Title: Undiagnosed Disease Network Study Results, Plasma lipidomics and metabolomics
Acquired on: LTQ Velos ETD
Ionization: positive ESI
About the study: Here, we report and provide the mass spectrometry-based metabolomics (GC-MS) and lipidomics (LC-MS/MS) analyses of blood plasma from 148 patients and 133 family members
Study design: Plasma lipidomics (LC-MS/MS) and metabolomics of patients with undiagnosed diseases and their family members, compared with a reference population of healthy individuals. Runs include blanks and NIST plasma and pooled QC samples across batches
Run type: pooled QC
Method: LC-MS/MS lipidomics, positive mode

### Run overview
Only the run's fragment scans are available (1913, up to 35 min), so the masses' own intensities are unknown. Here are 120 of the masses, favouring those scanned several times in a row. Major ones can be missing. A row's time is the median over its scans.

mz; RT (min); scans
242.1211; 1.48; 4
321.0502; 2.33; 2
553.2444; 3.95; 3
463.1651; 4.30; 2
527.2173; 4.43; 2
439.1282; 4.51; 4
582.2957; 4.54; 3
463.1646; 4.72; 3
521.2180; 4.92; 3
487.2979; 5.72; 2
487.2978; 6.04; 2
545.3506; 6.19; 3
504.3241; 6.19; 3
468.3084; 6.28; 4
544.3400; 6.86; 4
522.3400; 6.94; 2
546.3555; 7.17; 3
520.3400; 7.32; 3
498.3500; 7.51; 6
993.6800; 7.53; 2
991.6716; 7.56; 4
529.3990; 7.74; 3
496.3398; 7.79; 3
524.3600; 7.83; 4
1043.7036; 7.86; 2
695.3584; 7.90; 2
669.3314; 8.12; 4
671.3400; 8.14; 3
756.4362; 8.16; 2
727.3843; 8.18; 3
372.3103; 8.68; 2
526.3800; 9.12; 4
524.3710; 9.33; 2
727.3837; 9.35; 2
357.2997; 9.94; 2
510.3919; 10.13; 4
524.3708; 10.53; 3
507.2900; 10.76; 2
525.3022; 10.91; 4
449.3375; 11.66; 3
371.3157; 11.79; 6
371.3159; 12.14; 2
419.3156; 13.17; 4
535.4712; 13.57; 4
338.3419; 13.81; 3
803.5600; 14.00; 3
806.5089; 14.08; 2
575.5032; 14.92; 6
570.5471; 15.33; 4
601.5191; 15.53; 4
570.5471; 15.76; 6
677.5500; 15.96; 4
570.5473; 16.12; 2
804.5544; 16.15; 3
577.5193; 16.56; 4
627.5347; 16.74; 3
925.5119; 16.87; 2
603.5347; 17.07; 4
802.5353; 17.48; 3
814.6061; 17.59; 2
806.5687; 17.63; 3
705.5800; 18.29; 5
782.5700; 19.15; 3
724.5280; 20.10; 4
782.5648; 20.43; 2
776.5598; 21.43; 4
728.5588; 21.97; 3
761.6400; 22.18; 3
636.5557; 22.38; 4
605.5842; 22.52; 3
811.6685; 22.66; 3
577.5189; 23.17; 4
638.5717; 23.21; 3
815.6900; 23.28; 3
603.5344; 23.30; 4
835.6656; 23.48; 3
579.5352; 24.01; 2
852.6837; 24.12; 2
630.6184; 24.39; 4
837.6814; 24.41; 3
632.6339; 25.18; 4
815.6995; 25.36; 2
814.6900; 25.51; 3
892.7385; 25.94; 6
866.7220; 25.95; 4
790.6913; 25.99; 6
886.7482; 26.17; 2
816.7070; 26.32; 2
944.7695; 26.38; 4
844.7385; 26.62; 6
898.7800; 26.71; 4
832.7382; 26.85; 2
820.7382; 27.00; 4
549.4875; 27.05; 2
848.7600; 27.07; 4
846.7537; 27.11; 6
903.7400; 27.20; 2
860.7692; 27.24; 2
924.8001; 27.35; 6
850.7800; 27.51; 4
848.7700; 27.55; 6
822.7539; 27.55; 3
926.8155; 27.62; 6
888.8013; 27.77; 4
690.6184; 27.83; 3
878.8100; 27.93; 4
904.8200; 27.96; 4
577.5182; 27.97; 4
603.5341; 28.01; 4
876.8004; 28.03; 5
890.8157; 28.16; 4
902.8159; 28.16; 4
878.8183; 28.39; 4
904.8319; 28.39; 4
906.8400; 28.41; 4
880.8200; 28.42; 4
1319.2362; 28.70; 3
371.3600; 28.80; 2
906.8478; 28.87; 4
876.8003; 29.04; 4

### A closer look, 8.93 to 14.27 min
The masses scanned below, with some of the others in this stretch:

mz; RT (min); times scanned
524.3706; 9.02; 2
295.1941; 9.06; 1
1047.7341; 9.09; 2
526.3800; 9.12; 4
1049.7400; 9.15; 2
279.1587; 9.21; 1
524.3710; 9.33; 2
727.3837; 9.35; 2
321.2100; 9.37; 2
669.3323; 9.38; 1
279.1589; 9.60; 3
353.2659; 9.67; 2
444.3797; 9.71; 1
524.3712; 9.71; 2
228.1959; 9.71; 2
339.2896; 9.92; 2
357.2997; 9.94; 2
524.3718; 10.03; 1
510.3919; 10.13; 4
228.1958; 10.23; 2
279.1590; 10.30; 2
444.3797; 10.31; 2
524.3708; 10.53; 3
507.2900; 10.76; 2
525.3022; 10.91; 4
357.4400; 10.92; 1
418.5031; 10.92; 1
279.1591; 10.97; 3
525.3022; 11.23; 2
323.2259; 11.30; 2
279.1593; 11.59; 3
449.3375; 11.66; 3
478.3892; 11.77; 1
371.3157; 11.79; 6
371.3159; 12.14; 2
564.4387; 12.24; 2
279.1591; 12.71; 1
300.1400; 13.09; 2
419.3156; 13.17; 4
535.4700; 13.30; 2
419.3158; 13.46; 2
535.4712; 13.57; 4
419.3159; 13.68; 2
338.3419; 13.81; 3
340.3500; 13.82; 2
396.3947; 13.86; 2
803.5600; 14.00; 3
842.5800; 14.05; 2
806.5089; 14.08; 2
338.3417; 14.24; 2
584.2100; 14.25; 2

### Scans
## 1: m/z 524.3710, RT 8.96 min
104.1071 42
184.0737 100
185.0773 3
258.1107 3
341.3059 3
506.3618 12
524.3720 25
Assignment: Level 3: LPC 18:0 | C26H54NO7P | [M+H]+.
Peaks: m/z 524.3720 C26H55NO7P+ (precursor); m/z 506.3618 C26H53NO6P+; m/z 184.0737 C5H15NO4P+; m/z 104.1071 C5H14NO+

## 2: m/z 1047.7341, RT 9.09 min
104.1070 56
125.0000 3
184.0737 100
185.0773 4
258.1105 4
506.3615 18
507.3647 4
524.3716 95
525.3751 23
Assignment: Elutes with scan 1, and together they fit one molecule, C26H54NO7P, as [M+H]+ there and [2M+H]+ here. That would make the ion C52H109N2O14P2+.
Peaks: m/z 184.0737 C5H15NO4P+; m/z 104.1070 C5H14NO+

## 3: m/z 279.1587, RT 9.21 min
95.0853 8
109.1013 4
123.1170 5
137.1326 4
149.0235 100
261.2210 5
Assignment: Level 3: C16H22O4 | [M+H]+ | Dibutyl phthalate or isomer | CCCCOC(=O)c1ccccc1C(=O)OCCCC.
Peaks: m/z 149.0235 C8H5O3+; m/z 137.1326 C10H17+; m/z 123.1170 C9H15+; m/z 109.1013 C8H13+; m/z 95.0853 C7H11+

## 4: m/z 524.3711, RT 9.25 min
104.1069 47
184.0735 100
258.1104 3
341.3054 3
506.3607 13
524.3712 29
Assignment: Lipid: LPC 18:0 (C26H54NO7P, [M+H]+).
Peaks: m/z 524.3712 C26H55NO7P+ (precursor); m/z 506.3607 C26H53NO6P+; m/z 184.0735 C5H15NO4P+; m/z 104.1069 C5H14NO+

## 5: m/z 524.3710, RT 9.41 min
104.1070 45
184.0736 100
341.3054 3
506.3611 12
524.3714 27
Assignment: lysophosphatidylcholine; LPC 18:0; C26H54NO7P; [M+H]+.
Peaks: m/z 524.3714 C26H55NO7P+ (precursor); m/z 506.3611 C26H53NO6P+; m/z 184.0736 C5H15NO4P+; m/z 104.1070 C5H14NO+

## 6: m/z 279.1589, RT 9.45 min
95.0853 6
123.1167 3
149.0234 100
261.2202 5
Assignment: Tentative: Dibutyl phthalate (C16H22O4, [M+H]+), CCCCOC(=O)c1ccccc1C(=O)OCCCC, or a close isomer.
Peaks: m/z 149.0234 C8H5O3+; m/z 123.1167 C9H15+; m/z 95.0853 C7H11+

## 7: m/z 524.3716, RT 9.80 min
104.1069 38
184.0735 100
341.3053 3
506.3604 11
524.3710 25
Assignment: LPC 18:0, C26H54NO7P, [M+H]+; lysophosphatidylcholine by its class-specific fragments.
Peaks: m/z 524.3710 C26H55NO7P+ (precursor); m/z 506.3604 C26H53NO6P+; m/z 184.0735 C5H15NO4P+; m/z 104.1069 C5H14NO+

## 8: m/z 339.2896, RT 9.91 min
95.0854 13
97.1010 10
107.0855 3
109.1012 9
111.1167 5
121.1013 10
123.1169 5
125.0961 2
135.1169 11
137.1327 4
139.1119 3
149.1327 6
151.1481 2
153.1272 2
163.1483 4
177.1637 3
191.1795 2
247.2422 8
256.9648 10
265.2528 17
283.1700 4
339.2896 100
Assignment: Ion formula C21H39O3+; adduct and structure open. (p = 1.00).
Peaks: m/z 339.2896 C21H39O3+ (precursor); m/z 265.2528 C18H33O+; m/z 247.2422 C18H31+; m/z 191.1795 C14H23+; m/z 177.1637 C13H21+; m/z 163.1483 C12H19+; m/z 153.1272 C10H17O+; m/z 151.1481 C11H19+; m/z 149.1327 C11H17+; m/z 139.1119 C9H15O+; m/z 137.1327 C10H17+; m/z 135.1169 C10H15+; m/z 125.0961 C8H13O+; m/z 123.1169 C9H15+; m/z 121.1013 C9H13+; m/z 111.1167 C8H15+; m/z 109.1012 C8H13+; m/z 107.0855 C8H11+; m/z 97.1010 C7H13+; m/z 95.0854 C7H11+

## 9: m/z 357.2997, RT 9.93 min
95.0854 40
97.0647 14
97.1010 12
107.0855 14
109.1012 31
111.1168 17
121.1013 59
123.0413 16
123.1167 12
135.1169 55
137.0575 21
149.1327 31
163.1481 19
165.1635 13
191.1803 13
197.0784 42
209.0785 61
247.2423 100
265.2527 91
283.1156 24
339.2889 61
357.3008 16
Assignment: C21H40O4, [M+H]+: MG 18:1 or an isomer (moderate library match).
Peaks: m/z 357.3008 C21H41O4+ (precursor); m/z 339.2889 C21H39O3+; m/z 265.2527 C18H33O+; m/z 247.2423 C18H31+; m/z 191.1803 C14H23+; m/z 165.1635 C12H21+; m/z 163.1481 C12H19+; m/z 149.1327 C11H17+; m/z 135.1169 C10H15+; m/z 123.1167 C9H15+; m/z 121.1013 C9H13+; m/z 111.1168 C8H15+; m/z 109.1012 C8H13+; m/z 107.0855 C8H11+; m/z 97.1010 C7H13+; m/z 97.0647 C6H9O+; m/z 95.0854 C7H11+

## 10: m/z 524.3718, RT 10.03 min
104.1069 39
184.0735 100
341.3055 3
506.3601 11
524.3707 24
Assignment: Lipid: LPC 18:0 (C26H54NO7P, [M+H]+). Branching and the place of the chain on the backbone are not determined.
Peaks: m/z 524.3707 C26H55NO7P+ (precursor); m/z 506.3601 C26H53NO6P+; m/z 184.0735 C5H15NO4P+; m/z 104.1069 C5H14NO+

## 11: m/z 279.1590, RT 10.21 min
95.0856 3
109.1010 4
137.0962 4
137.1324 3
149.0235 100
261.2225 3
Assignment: [M+H]+ of Dibutyl phthalate (C16H22O4); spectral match. C(CCC)OC(=O)c1ccccc1C(=O)OCCCC Isomers are not excluded.
Peaks: m/z 149.0235 C8H5O3+; m/z 137.1324 C10H17+; m/z 137.0962 C9H13O+; m/z 109.1010 C8H13+; m/z 95.0856 C7H11+

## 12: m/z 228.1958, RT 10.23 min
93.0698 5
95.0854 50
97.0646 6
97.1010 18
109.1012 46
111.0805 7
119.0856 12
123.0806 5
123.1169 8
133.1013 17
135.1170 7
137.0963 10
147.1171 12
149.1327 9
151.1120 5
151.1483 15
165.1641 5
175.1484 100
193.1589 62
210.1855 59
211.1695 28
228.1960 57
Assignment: Ion formula C13H26NO2+; adduct and structure open. (p = 1.00).
Peaks: m/z 228.1960 C13H26NO2+ (precursor); m/z 211.1695 C13H23O2+; m/z 210.1855 C13H24NO+; m/z 193.1589 C13H21O+; m/z 175.1484 C13H19+; m/z 165.1641 C12H21+; m/z 151.1483 C11H19+; m/z 151.1120 C10H15O+; m/z 149.1327 C11H17+; m/z 147.1171 C11H15+; m/z 135.1170 C10H15+; m/z 133.1013 C10H13+; m/z 123.1169 C9H15+; m/z 123.0806 C8H11O+; m/z 119.0856 C9H11+; m/z 111.0805 C7H11O+; m/z 109.1012 C8H13+; m/z 97.1010 C7H13+; m/z 97.0646 C6H9O+; m/z 95.0854 C7H11+; m/z 93.0698 C7H9+

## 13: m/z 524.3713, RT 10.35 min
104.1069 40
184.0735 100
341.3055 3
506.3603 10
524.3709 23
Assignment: Lipid: LPC 18:0 (C26H54NO7P, [M+H]+).
Peaks: m/z 524.3709 C26H55NO7P+ (precursor); m/z 506.3603 C26H53NO6P+; m/z 184.0735 C5H15NO4P+; m/z 104.1069 C5H14NO+

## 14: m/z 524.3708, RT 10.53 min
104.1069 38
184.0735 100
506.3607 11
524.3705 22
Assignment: Lipid: LPC 18:0 (C26H54NO7P, [M+H]+).
Peaks: m/z 524.3705 C26H55NO7P+ (precursor); m/z 506.3607 C26H53NO6P+; m/z 184.0735 C5H15NO4P+; m/z 104.1069 C5H14NO+

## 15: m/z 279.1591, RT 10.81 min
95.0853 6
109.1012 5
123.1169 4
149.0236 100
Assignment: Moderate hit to Dibutyl phthalate, CCCCOC(=O)c1ccccc1C(=O)OCCCC; C16H22O4 as [M+H]+. The formula is firmer than the structure.
Peaks: m/z 149.0236 C8H5O3+; m/z 123.1169 C9H15+; m/z 109.1012 C8H13+; m/z 95.0853 C7H11+

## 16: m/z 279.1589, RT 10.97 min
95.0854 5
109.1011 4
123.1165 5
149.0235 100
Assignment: [M+H]+ of C16H22O4. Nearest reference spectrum Dibutyl phthalate, CCCCOC(=O)c1ccccc1C(=O)OCCCC; the fit is partial, so an isomer is as likely.
Peaks: m/z 149.0235 C8H5O3+; m/z 123.1165 C9H15+; m/z 109.1011 C8H13+; m/z 95.0854 C7H11+

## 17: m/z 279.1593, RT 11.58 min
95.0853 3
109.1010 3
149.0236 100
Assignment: Putatively Dibutyl phthalate (C16H22O4, [M+H]+): O=C(OCCCC)c1ccccc1C(=O)OCCCC Regioisomers cannot be ruled out by MS2.
Peaks: m/z 149.0236 C8H5O3+; m/z 109.1010 C8H13+; m/z 95.0853 C7H11+

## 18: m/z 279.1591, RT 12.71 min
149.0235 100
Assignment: Neutral formula C16H22O4 ([M+H]+); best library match Dibutyl phthalate, SMILES CCCCOC(=O)c1ccccc1C(=O)OCCCC. A positional isomer or stereoisomer could give the same spectrum.
Peaks: m/z 149.0235 C8H5O3+

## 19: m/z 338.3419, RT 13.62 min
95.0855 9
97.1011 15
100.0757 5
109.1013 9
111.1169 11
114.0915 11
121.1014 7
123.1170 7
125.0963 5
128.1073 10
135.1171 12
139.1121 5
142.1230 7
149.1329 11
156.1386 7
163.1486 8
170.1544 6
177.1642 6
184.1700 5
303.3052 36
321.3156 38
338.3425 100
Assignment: C22H43NO, seen as [M+H]+: FA 22:1 amide. The chain is known only by its carbons and double bonds.
Peaks: m/z 338.3425 C22H44NO+ (precursor); m/z 321.3156 C22H41O+; m/z 303.3052 C22H39+; m/z 184.1700 C11H22NO+; m/z 177.1642 C13H21+; m/z 170.1544 C10H20NO+; m/z 163.1486 C12H19+; m/z 156.1386 C9H18NO+; m/z 149.1329 C11H17+; m/z 142.1230 C8H16NO+; m/z 139.1121 C9H15O+; m/z 135.1171 C10H15+; m/z 128.1073 C7H14NO+; m/z 123.1170 C9H15+; m/z 121.1014 C9H13+; m/z 114.0915 C6H12NO+; m/z 111.1169 C8H15+; m/z 109.1013 C8H13+; m/z 97.1011 C7H13+

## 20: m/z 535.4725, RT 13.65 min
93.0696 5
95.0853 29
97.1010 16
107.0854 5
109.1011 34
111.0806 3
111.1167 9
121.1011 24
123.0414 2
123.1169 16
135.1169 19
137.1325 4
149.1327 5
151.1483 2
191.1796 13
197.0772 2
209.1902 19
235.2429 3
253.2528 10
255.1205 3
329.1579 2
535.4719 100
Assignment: Ion formula C34H63O4+; adduct and structure open. (p = 0.95).
Peaks: m/z 535.4719 C34H63O4+ (precursor); m/z 253.2528 C17H33O+; m/z 235.2429 C17H31+; m/z 209.1902 C14H25O+; m/z 191.1796 C14H23+; m/z 151.1483 C11H19+; m/z 149.1327 C11H17+; m/z 137.1325 C10H17+; m/z 135.1169 C10H15+; m/z 123.1169 C9H15+; m/z 121.1011 C9H13+; m/z 111.1167 C8H15+; m/z 111.0806 C7H11O+; m/z 109.1011 C8H13+; m/z 107.0854 C8H11+; m/z 97.1010 C7H13+; m/z 95.0853 C7H11+; m/z 93.0696 C7H9+

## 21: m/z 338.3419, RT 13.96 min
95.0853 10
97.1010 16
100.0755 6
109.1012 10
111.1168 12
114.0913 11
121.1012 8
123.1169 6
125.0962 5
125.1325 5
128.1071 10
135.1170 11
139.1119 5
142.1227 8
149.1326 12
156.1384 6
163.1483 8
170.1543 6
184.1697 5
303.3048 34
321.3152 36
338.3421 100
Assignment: [M+H]+ of FA 22:1 amide, C22H43NO; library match, given at the level the spectrum supports. Double-bond position and branching are not determined.
Peaks: m/z 338.3421 C22H44NO+ (precursor); m/z 321.3152 C22H41O+; m/z 303.3048 C22H39+; m/z 184.1697 C11H22NO+; m/z 170.1543 C10H20NO+; m/z 163.1483 C12H19+; m/z 156.1384 C9H18NO+; m/z 149.1326 C11H17+; m/z 142.1227 C8H16NO+; m/z 139.1119 C9H15O+; m/z 135.1170 C10H15+; m/z 128.1071 C7H14NO+; m/z 125.1325 C9H17+; m/z 123.1169 C9H15+; m/z 121.1012 C9H13+; m/z 114.0913 C6H12NO+; m/z 111.1168 C8H15+; m/z 109.1012 C8H13+; m/z 97.1010 C7H13+

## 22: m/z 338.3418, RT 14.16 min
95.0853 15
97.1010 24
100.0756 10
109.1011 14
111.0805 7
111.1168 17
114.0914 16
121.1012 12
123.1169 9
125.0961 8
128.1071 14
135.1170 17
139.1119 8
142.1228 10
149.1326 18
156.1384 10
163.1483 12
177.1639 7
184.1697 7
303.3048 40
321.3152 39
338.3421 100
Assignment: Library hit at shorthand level: FA 22:1 amide | C22H43NO | [M+H]+. The chain is known only by its carbons and double bonds.
Peaks: m/z 338.3421 C22H44NO+ (precursor); m/z 321.3152 C22H41O+; m/z 303.3048 C22H39+; m/z 184.1697 C11H22NO+; m/z 177.1639 C13H21+; m/z 163.1483 C12H19+; m/z 156.1384 C9H18NO+; m/z 149.1326 C11H17+; m/z 142.1228 C8H16NO+; m/z 139.1119 C9H15O+; m/z 135.1170 C10H15+; m/z 128.1071 C7H14NO+; m/z 125.0961 C8H13O+; m/z 123.1169 C9H15+; m/z 121.1012 C9H13+; m/z 114.0914 C6H12NO+; m/z 111.1168 C8H15+; m/z 111.0805 C7H11O+; m/z 109.1011 C8H13+; m/z 100.0756 C5H10NO+; m/z 97.1010 C7H13+; m/z 95.0853 C7H11+

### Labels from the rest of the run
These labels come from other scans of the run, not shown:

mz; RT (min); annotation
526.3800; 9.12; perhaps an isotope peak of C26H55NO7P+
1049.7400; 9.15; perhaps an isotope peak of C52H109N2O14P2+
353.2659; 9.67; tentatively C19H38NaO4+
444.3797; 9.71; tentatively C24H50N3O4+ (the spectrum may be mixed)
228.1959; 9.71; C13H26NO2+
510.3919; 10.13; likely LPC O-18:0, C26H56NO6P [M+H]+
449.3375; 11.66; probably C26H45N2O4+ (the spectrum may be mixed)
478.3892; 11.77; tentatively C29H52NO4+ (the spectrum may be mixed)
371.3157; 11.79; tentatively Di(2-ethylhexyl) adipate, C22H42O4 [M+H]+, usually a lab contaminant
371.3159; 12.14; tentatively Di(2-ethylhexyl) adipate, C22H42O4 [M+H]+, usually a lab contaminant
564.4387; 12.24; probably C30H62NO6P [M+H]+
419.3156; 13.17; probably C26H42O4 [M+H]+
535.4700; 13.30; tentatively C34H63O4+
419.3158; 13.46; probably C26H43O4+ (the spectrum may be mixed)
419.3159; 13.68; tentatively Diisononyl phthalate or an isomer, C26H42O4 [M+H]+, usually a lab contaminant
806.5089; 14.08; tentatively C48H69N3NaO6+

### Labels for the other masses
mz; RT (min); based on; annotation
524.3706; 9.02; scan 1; LPC 18:0, C26H54NO7P [M+H]+
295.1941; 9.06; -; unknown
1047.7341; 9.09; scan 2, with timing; probably [2M+H]+ of the molecule that gives 524.3706 (LPC 18:0)
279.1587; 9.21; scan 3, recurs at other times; tentatively Dibutyl phthalate or an isomer, C16H22O4 [M+H]+, usually a lab contaminant (perhaps background, or a peak's tail)
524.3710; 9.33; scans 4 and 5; LPC 18:0, C26H54NO7P [M+H]+
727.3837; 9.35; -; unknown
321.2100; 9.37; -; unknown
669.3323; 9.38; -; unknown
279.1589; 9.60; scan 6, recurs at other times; tentatively Dibutyl phthalate or an isomer, C16H22O4 [M+H]+, usually a lab contaminant (perhaps background, or a peak's tail)
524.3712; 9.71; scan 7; LPC 18:0, C26H54NO7P [M+H]+
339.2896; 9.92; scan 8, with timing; probably [M+H-H2O]+ of the molecule that gives 357.2997 (tentatively MG 18:1 or an isomer)
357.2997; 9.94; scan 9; tentatively MG 18:1 or an isomer, C21H40O4 [M+H]+
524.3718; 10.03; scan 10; LPC 18:0, C26H54NO7P [M+H]+
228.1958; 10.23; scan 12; C13H26NO2+
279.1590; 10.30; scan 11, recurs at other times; putatively Dibutyl phthalate or an isomer, C16H22O4 [M+H]+, usually a lab contaminant (perhaps background, or a peak's tail)
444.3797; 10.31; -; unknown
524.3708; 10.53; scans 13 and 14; LPC 18:0, C26H54NO7P [M+H]+
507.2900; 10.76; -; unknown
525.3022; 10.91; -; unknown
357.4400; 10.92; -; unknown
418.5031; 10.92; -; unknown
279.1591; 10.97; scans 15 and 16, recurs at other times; tentatively Dibutyl phthalate or an isomer, C16H22O4 [M+H]+, usually a lab contaminant (perhaps background, or a peak's tail)
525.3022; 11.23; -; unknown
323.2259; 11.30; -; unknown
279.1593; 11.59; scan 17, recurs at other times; putatively Dibutyl phthalate or an isomer, C16H22O4 [M+H]+, usually a lab contaminant (perhaps background, or a peak's tail)
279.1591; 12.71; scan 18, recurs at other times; putatively Dibutyl phthalate or an isomer, C16H22O4 [M+H]+, usually a lab contaminant (perhaps background, or a peak's tail)
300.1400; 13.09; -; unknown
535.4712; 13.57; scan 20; C34H63O4+
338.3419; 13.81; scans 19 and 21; putatively FA 22:1 amide, C22H43NO [M+H]+, usually a lab contaminant
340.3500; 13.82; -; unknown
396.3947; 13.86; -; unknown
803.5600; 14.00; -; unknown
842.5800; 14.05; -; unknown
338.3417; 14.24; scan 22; putatively FA 22:1 amide, C22H43NO [M+H]+, usually a lab contaminant
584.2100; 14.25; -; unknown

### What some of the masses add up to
- At 9.02 min, 2 masses probably come from one molecule, LPC 18:0 (C26H54NO7P): 524.3706 [M+H]+ and 1047.7341 [2M+H]+.
- At 9.94 min, 2 masses probably come from one molecule, tentatively MG 18:1 or an isomer (C21H40O4): 357.2997 [M+H]+ and 339.2896 [M+H-H2O]+.